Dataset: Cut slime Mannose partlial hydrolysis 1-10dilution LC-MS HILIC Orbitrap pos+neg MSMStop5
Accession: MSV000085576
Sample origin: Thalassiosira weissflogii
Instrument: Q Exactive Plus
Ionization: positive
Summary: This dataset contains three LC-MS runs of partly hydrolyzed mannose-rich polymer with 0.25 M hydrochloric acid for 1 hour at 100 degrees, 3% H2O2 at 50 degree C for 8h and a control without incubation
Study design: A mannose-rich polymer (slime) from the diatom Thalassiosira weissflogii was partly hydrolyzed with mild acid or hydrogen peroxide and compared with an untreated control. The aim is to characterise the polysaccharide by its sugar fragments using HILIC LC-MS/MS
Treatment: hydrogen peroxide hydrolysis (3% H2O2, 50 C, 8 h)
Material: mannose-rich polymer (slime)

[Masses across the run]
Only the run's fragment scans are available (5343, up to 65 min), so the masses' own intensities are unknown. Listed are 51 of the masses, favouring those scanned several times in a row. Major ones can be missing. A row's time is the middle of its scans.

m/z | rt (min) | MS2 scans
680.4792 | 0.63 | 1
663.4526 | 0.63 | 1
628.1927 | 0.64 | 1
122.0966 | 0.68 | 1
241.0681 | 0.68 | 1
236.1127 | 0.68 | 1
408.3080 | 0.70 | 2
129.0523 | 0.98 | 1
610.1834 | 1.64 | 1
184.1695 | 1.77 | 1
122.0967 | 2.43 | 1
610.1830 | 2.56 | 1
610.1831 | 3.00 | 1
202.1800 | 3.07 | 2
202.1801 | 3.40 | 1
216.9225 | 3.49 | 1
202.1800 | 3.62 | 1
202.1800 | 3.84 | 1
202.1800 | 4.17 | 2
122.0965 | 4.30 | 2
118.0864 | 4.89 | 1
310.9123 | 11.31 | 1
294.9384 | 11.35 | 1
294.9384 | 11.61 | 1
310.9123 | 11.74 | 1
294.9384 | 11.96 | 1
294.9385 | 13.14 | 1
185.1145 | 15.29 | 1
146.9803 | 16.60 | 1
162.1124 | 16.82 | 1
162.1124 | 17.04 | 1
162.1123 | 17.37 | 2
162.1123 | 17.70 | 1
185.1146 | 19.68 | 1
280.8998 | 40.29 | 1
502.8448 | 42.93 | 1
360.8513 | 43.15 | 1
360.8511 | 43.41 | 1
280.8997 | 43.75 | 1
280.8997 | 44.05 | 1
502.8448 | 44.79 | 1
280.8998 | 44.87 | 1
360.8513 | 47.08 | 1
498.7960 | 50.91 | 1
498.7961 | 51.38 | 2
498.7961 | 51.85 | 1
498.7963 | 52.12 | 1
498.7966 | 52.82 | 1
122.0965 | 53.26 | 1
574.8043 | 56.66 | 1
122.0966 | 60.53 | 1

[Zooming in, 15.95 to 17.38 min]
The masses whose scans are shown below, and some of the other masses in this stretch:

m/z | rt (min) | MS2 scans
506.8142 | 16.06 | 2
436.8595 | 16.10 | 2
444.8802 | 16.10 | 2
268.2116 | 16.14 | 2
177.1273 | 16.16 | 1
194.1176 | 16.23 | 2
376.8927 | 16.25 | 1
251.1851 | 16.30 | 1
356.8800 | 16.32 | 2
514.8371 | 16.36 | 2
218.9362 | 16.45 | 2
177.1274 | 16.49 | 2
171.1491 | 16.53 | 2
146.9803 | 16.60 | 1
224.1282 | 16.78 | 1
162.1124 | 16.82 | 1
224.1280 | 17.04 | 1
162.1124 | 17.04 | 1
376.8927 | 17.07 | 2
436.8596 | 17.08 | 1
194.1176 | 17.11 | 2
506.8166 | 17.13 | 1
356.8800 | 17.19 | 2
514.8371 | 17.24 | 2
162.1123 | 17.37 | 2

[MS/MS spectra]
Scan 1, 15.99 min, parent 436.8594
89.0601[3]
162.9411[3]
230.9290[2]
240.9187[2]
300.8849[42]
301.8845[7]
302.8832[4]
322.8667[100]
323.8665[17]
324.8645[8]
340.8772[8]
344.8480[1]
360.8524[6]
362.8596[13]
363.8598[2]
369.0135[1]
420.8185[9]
Reads as inorganic or metal-containing ion. (p = 0.80)

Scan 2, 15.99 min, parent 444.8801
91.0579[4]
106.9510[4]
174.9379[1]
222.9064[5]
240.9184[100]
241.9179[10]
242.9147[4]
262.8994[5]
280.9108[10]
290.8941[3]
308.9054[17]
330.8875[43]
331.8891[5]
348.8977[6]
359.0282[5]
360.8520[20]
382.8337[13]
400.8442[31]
Reads as inorganic or metal-containing ion. (p = 0.80)

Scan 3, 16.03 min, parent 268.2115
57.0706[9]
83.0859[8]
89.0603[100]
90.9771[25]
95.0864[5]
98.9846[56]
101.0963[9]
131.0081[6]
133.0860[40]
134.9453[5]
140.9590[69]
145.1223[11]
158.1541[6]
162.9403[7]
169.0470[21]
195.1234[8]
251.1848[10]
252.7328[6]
Likely Tetraethyleneglycol monobutyl ether, CCCCOCCOCCOCCOCCO or a close isomer (C12H26O5, [M+NH4]+).

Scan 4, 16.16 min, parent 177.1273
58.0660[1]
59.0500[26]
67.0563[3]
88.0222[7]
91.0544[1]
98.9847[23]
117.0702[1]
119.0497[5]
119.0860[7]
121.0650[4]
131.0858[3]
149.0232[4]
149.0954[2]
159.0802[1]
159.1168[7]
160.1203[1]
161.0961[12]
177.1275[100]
Ion C12H17O+, likely [M+H]+ of C12H16O; structure open. (p = 0.89).
Peak formulas, by exact mass: 59.0500 = C3H7O+; 91.0544 = C7H7+; 117.0702 = C9H9+; 119.0497 = C8H7O+; 119.0860 = C9H11+; 121.0650 = C8H9O+; 131.0858 = C10H11+; 149.0954 = C10H13O+; 159.1168 = C12H15+; 161.0961 = C11H13O+; 177.1275 = C12H17O+ (precursor)

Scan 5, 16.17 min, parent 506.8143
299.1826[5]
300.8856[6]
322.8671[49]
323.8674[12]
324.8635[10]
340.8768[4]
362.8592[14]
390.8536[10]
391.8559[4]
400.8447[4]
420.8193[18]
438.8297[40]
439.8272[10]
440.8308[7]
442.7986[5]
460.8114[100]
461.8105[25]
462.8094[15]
Reads as inorganic or metal-containing ion. (p = 0.80)

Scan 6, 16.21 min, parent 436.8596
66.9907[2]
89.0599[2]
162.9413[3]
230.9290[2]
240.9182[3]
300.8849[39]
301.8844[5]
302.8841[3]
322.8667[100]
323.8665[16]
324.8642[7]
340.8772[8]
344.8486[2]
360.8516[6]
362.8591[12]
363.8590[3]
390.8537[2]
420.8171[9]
Reads as inorganic or metal-containing ion. (p = 0.80)

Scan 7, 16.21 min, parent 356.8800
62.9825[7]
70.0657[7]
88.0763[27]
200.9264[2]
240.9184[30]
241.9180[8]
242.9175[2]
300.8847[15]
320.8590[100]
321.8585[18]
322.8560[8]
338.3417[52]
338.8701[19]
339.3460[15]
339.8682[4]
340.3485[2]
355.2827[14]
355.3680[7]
Reads as inorganic or metal-containing ion. (p = 0.80)

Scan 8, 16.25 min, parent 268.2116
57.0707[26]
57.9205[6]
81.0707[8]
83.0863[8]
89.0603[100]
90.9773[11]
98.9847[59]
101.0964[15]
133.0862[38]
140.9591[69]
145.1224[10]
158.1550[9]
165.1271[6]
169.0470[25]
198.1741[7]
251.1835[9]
Likely Tetraethyleneglycol monobutyl ether, CCCCOCCOCCOCCOCCO or a close isomer (C12H26O5, [M+NH4]+). (p = 0.88). Likely class: Organooxygen compounds.
Peak formulas, by exact mass: 57.0707 = C4H9+; 81.0707 = C6H9+; 83.0863 = C6H11+; 89.0603 = C4H9O2+; 101.0964 = C6H13O+; 133.0862 = C6H13O3+; 145.1224 = C8H17O2+; 158.1550 = C9H20NO+; 165.1271 = C11H17O+; 251.1835 = C12H27O5+
Structure candidates for C12H26O5 [M+NH4]+, most likely first: Tetraethyleneglycol monobutyl ether, CCCCOCCOCCOCCOCCO: 0.42; something else: 0.58

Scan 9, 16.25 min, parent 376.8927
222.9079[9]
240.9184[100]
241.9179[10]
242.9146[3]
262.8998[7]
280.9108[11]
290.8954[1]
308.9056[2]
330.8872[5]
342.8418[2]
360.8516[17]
Reads as inorganic or metal-containing ion. (p = 0.80)

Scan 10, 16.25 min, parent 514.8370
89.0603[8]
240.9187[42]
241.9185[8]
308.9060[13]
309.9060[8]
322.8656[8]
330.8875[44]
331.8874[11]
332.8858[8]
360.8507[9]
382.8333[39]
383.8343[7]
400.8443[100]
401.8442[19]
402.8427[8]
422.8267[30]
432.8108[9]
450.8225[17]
Reads as inorganic or metal-containing ion. (p = 0.80)

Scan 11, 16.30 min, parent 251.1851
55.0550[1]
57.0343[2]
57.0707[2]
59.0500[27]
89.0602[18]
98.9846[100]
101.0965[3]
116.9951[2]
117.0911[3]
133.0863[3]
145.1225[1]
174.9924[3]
Ion formula C12H27O5+; adduct and structure open. Some main peaks are unassigned, so the spectrum may be mixed.

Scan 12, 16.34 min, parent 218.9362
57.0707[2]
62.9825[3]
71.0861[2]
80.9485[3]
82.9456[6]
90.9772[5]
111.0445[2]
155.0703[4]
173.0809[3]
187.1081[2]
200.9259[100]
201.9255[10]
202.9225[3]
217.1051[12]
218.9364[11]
Reads as inorganic or metal-containing ion. (p = 0.80)

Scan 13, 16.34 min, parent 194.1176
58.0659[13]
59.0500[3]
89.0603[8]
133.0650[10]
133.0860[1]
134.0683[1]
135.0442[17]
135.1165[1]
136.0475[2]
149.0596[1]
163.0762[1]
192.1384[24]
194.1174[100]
Ion C11H16NO2+, likely [M+H]+ of C11H15NO2; structure open. (p = 0.81).
Peak formulas, by exact mass: 58.0659 = C3H8N+; 59.0500 = C3H7O+; 133.0650 = C9H9O+; 135.0442 = C8H7O2+; 194.1174 = C11H16NO2+ (precursor)
Structure candidates for C11H15NO2 [M+H]+, most likely first: 3,4-Methylenedioxy-N-methylamphetamine (MDMA), CNC(C)Cc1ccc2c(c1)OCO2: 0.44; CNC(C)Cc1cccc(C(=O)O)c1 (in silico): 0.05; 1,3-Benzodioxolylbutanamine, CCC(N)Cc1ccc2c(c1)OCO2: 0.04; something else: 0.47

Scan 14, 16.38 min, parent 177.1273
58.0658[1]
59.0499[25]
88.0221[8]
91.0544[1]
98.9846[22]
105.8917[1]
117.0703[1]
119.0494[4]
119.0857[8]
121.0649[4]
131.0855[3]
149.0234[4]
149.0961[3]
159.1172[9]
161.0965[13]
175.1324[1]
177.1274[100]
Ion C12H17O+, likely [M+H]+ of C12H16O; structure open. (p = 0.89).
Peak formulas, by exact mass: 59.0499 = C3H7O+; 91.0544 = C7H7+; 117.0703 = C9H9+; 119.0494 = C8H7O+; 119.0857 = C9H11+; 121.0649 = C8H9O+; 131.0855 = C10H11+; 149.0961 = C10H13O+; 159.1172 = C12H15+; 161.0965 = C11H13O+; 177.1274 = C12H17O+ (precursor)

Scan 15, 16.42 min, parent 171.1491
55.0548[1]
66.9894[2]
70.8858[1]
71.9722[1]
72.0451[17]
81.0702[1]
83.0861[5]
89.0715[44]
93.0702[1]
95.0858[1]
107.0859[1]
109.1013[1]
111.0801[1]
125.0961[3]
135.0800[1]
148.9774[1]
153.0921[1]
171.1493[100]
Tentatively 3-Cyclohexyl-1,1-dimethylurea, CN(C)C(=O)NC1CCCCC1 (C9H18N2O, [M+H]+). (p = 0.65).
Peak formulas, by exact mass: 72.0451 = C3H6NO+; 83.0861 = C6H11+; 89.0715 = C3H9N2O+; 125.0961 = C8H13O+; 171.1493 = C9H19N2O+ (precursor)
Structure candidates for C9H18N2O [M+H]+, most likely first: 3-Cyclohexyl-1,1-dimethylurea, CN(C)C(=O)NC1CCCCC1: 0.65; something else: 0.35

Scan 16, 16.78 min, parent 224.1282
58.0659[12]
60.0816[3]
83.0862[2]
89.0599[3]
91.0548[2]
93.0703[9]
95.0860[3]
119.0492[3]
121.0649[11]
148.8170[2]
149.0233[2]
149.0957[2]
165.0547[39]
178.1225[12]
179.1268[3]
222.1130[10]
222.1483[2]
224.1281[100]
Ion formula C12H18NO3+; adduct and structure open. (p = 1.00).
Peak formulas, by exact mass: 58.0659 = C3H8N+; 60.0816 = C3H10N+; 83.0862 = C6H11+; 91.0548 = C7H7+; 93.0703 = C7H9+; 95.0860 = C7H11+; 119.0492 = C8H7O+; 121.0649 = C8H9O+; 149.0957 = C10H13O+; 165.0547 = C9H9O3+; 178.1225 = C11H16NO+; 224.1281 = C12H18NO3+ (precursor)

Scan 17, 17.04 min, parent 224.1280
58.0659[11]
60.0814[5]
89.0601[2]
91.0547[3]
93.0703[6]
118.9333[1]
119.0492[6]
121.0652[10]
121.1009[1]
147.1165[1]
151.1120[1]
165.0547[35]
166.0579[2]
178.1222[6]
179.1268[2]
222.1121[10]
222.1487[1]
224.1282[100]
Ion formula C12H18NO3+; adduct and structure open. (p = 0.96).
Peak formulas, by exact mass: 58.0659 = C3H8N+; 60.0814 = C3H10N+; 91.0547 = C7H7+; 93.0703 = C7H9+; 119.0492 = C8H7O+; 121.0652 = C8H9O+; 165.0547 = C9H9O3+; 178.1222 = C11H16NO+; 224.1282 = C12H18NO3+ (precursor)

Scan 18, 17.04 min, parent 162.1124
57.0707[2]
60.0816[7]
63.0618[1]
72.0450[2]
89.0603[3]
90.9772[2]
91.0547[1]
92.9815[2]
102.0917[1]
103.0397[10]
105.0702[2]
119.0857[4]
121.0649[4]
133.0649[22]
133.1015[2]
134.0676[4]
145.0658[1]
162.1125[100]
Tentative composition C7H16NO3+.

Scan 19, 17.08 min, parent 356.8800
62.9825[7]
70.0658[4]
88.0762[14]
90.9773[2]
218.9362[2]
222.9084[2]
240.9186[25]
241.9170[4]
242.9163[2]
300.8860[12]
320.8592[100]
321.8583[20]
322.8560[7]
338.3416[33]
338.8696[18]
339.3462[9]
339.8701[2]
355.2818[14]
Reads as inorganic or metal-containing ion. (p = 0.80)

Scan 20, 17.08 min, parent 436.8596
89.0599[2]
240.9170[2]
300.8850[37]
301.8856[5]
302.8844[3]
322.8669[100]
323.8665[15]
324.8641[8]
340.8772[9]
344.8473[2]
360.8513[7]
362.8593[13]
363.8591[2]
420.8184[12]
Reads as inorganic or metal-containing ion. (p = 0.80)

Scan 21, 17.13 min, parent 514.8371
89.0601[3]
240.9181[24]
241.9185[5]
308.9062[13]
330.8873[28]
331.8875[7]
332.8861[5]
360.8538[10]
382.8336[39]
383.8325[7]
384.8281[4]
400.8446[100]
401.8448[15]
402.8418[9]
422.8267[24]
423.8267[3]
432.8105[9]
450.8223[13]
Reads as inorganic or metal-containing ion. (p = 0.80)

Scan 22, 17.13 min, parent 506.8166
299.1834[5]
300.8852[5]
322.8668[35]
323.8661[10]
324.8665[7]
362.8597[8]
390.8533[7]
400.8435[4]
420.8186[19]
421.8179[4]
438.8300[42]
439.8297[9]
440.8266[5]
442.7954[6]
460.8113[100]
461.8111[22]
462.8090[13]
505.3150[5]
Reads as inorganic or metal-containing ion. (p = 0.80)

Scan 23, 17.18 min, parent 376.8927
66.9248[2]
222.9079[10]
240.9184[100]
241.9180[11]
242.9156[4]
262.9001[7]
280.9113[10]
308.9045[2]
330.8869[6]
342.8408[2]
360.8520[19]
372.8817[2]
Reads as inorganic or metal-containing ion. (p = 0.80)

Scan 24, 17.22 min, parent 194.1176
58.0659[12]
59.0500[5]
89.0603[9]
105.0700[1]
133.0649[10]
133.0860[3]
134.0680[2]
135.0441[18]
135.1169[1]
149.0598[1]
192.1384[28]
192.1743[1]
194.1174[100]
Ion C11H16NO2+, likely [M+H]+ of C11H15NO2; structure open. (p = 0.80).
Peak formulas, by exact mass: 58.0659 = C3H8N+; 59.0500 = C3H7O+; 105.0700 = C8H9+; 133.0649 = C9H9O+; 135.0441 = C8H7O2+; 194.1174 = C11H16NO2+ (precursor)
Structure candidates for C11H15NO2 [M+H]+, most likely first: 3,4-Methylenedioxy-N-methylamphetamine (MDMA), CNC(C)Cc1ccc2c(c1)OCO2: 0.44; 1,3-Benzodioxolylbutanamine, CCC(N)Cc1ccc2c(c1)OCO2: 0.04; something else: 0.52

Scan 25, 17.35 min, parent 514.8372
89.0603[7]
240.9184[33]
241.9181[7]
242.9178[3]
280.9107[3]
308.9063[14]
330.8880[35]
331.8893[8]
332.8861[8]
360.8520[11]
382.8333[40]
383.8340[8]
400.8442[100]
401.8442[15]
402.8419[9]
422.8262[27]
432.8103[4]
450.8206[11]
Reads as inorganic or metal-containing ion. (p = 0.80)

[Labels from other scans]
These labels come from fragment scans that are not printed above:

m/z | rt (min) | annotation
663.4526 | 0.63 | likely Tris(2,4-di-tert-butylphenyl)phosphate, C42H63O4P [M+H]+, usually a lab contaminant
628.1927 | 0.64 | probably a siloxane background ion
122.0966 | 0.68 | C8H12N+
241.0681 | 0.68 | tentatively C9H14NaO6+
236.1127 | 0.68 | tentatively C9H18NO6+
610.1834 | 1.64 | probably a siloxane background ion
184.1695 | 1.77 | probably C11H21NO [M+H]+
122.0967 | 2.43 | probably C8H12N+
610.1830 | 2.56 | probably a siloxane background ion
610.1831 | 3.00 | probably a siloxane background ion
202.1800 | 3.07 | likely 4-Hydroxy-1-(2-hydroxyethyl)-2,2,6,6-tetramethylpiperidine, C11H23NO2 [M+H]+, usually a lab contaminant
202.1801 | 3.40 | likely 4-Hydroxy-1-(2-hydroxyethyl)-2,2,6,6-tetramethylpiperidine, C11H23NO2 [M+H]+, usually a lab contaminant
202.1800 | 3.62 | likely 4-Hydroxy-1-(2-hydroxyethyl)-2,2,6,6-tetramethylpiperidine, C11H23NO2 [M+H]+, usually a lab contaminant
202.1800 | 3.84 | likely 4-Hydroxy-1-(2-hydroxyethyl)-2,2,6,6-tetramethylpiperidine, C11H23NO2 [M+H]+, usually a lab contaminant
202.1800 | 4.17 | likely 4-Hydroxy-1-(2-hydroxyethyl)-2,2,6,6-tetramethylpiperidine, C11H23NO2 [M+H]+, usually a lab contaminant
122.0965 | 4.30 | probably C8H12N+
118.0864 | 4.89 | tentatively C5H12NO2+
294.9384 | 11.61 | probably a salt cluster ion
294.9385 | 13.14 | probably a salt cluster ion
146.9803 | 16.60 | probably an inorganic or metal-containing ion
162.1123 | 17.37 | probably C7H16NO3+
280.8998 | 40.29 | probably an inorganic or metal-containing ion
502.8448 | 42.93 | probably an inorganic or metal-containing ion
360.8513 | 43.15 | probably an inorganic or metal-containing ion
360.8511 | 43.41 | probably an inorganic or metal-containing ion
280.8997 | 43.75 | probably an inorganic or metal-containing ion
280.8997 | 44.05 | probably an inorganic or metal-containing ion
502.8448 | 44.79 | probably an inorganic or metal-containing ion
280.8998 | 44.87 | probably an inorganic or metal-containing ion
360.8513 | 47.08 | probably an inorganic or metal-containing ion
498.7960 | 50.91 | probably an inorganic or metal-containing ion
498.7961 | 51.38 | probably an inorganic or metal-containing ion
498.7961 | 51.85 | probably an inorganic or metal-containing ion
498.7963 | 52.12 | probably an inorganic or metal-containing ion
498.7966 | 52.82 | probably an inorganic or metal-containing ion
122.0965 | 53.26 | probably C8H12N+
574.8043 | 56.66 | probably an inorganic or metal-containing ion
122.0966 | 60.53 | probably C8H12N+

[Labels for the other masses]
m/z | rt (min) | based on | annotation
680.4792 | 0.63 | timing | probably [M+NH4]+ of the molecule that gives 663.4526 (likely Tris(2,4-di-tert-butylphenyl)phosphate), usually a lab contaminant
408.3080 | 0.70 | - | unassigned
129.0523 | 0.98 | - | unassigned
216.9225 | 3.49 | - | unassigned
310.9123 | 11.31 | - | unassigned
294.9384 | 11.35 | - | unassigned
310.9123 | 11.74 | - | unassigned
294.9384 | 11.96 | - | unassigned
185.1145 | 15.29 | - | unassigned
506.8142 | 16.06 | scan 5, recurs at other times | probably an inorganic or metal-containing ion (perhaps background, or a peak's tail)
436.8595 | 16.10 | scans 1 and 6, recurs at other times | probably an inorganic or metal-containing ion (perhaps background, or a peak's tail)
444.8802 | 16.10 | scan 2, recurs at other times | probably an inorganic or metal-containing ion (perhaps background, or a peak's tail)
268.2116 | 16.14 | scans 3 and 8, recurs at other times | likely Tetraethyleneglycol monobutyl ether or an isomer, C12H26O5 [M+NH4]+, usually a lab contaminant (perhaps background, or a peak's tail)
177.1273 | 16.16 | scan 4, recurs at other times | probably C12H16O [M+H]+ (perhaps background, or a peak's tail)
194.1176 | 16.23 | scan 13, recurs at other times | probably C11H15NO2 [M+H]+ (perhaps background, or a peak's tail)
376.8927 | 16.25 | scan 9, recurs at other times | probably an inorganic or metal-containing ion (perhaps background, or a peak's tail)
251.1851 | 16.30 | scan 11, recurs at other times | probably C12H27O5+ (the spectrum may be mixed) (perhaps background, or a peak's tail)
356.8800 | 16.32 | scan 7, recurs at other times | probably an inorganic or metal-containing ion (perhaps background, or a peak's tail)
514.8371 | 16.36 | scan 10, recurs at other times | probably an inorganic or metal-containing ion (perhaps background, or a peak's tail)
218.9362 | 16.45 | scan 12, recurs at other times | probably an inorganic or metal-containing ion (perhaps background, or a peak's tail)
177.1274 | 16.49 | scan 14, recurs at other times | probably C12H16O [M+H]+ (perhaps background, or a peak's tail)
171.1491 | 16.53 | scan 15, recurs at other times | tentatively 3-Cyclohexyl-1,1-dimethylurea, C9H18N2O [M+H]+ (perhaps background, or a peak's tail)
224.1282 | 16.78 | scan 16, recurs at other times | C12H18NO3+ (perhaps background, or a peak's tail)
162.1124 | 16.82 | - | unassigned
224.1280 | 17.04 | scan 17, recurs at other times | C12H18NO3+ (perhaps background, or a peak's tail)
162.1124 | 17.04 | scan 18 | tentatively C7H16NO3+
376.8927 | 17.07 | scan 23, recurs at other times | probably an inorganic or metal-containing ion (perhaps background, or a peak's tail)
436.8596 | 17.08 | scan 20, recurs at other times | probably an inorganic or metal-containing ion (perhaps background, or a peak's tail)
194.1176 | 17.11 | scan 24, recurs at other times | probably C11H15NO2 [M+H]+ (perhaps background, or a peak's tail)
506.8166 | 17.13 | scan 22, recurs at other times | probably an inorganic or metal-containing ion (perhaps background, or a peak's tail)
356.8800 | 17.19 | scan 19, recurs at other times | probably an inorganic or metal-containing ion (perhaps background, or a peak's tail)
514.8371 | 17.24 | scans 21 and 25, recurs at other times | probably an inorganic or metal-containing ion (perhaps background, or a peak's tail)
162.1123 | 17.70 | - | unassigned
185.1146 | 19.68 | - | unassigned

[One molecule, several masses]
- At 0.63 min, 2 masses probably come from one molecule, likely Tris(2,4-di-tert-butylphenyl)phosphate (C42H63O4P), usually a lab contaminant: 663.4526 [M+H]+ and 680.4792 [M+NH4]+.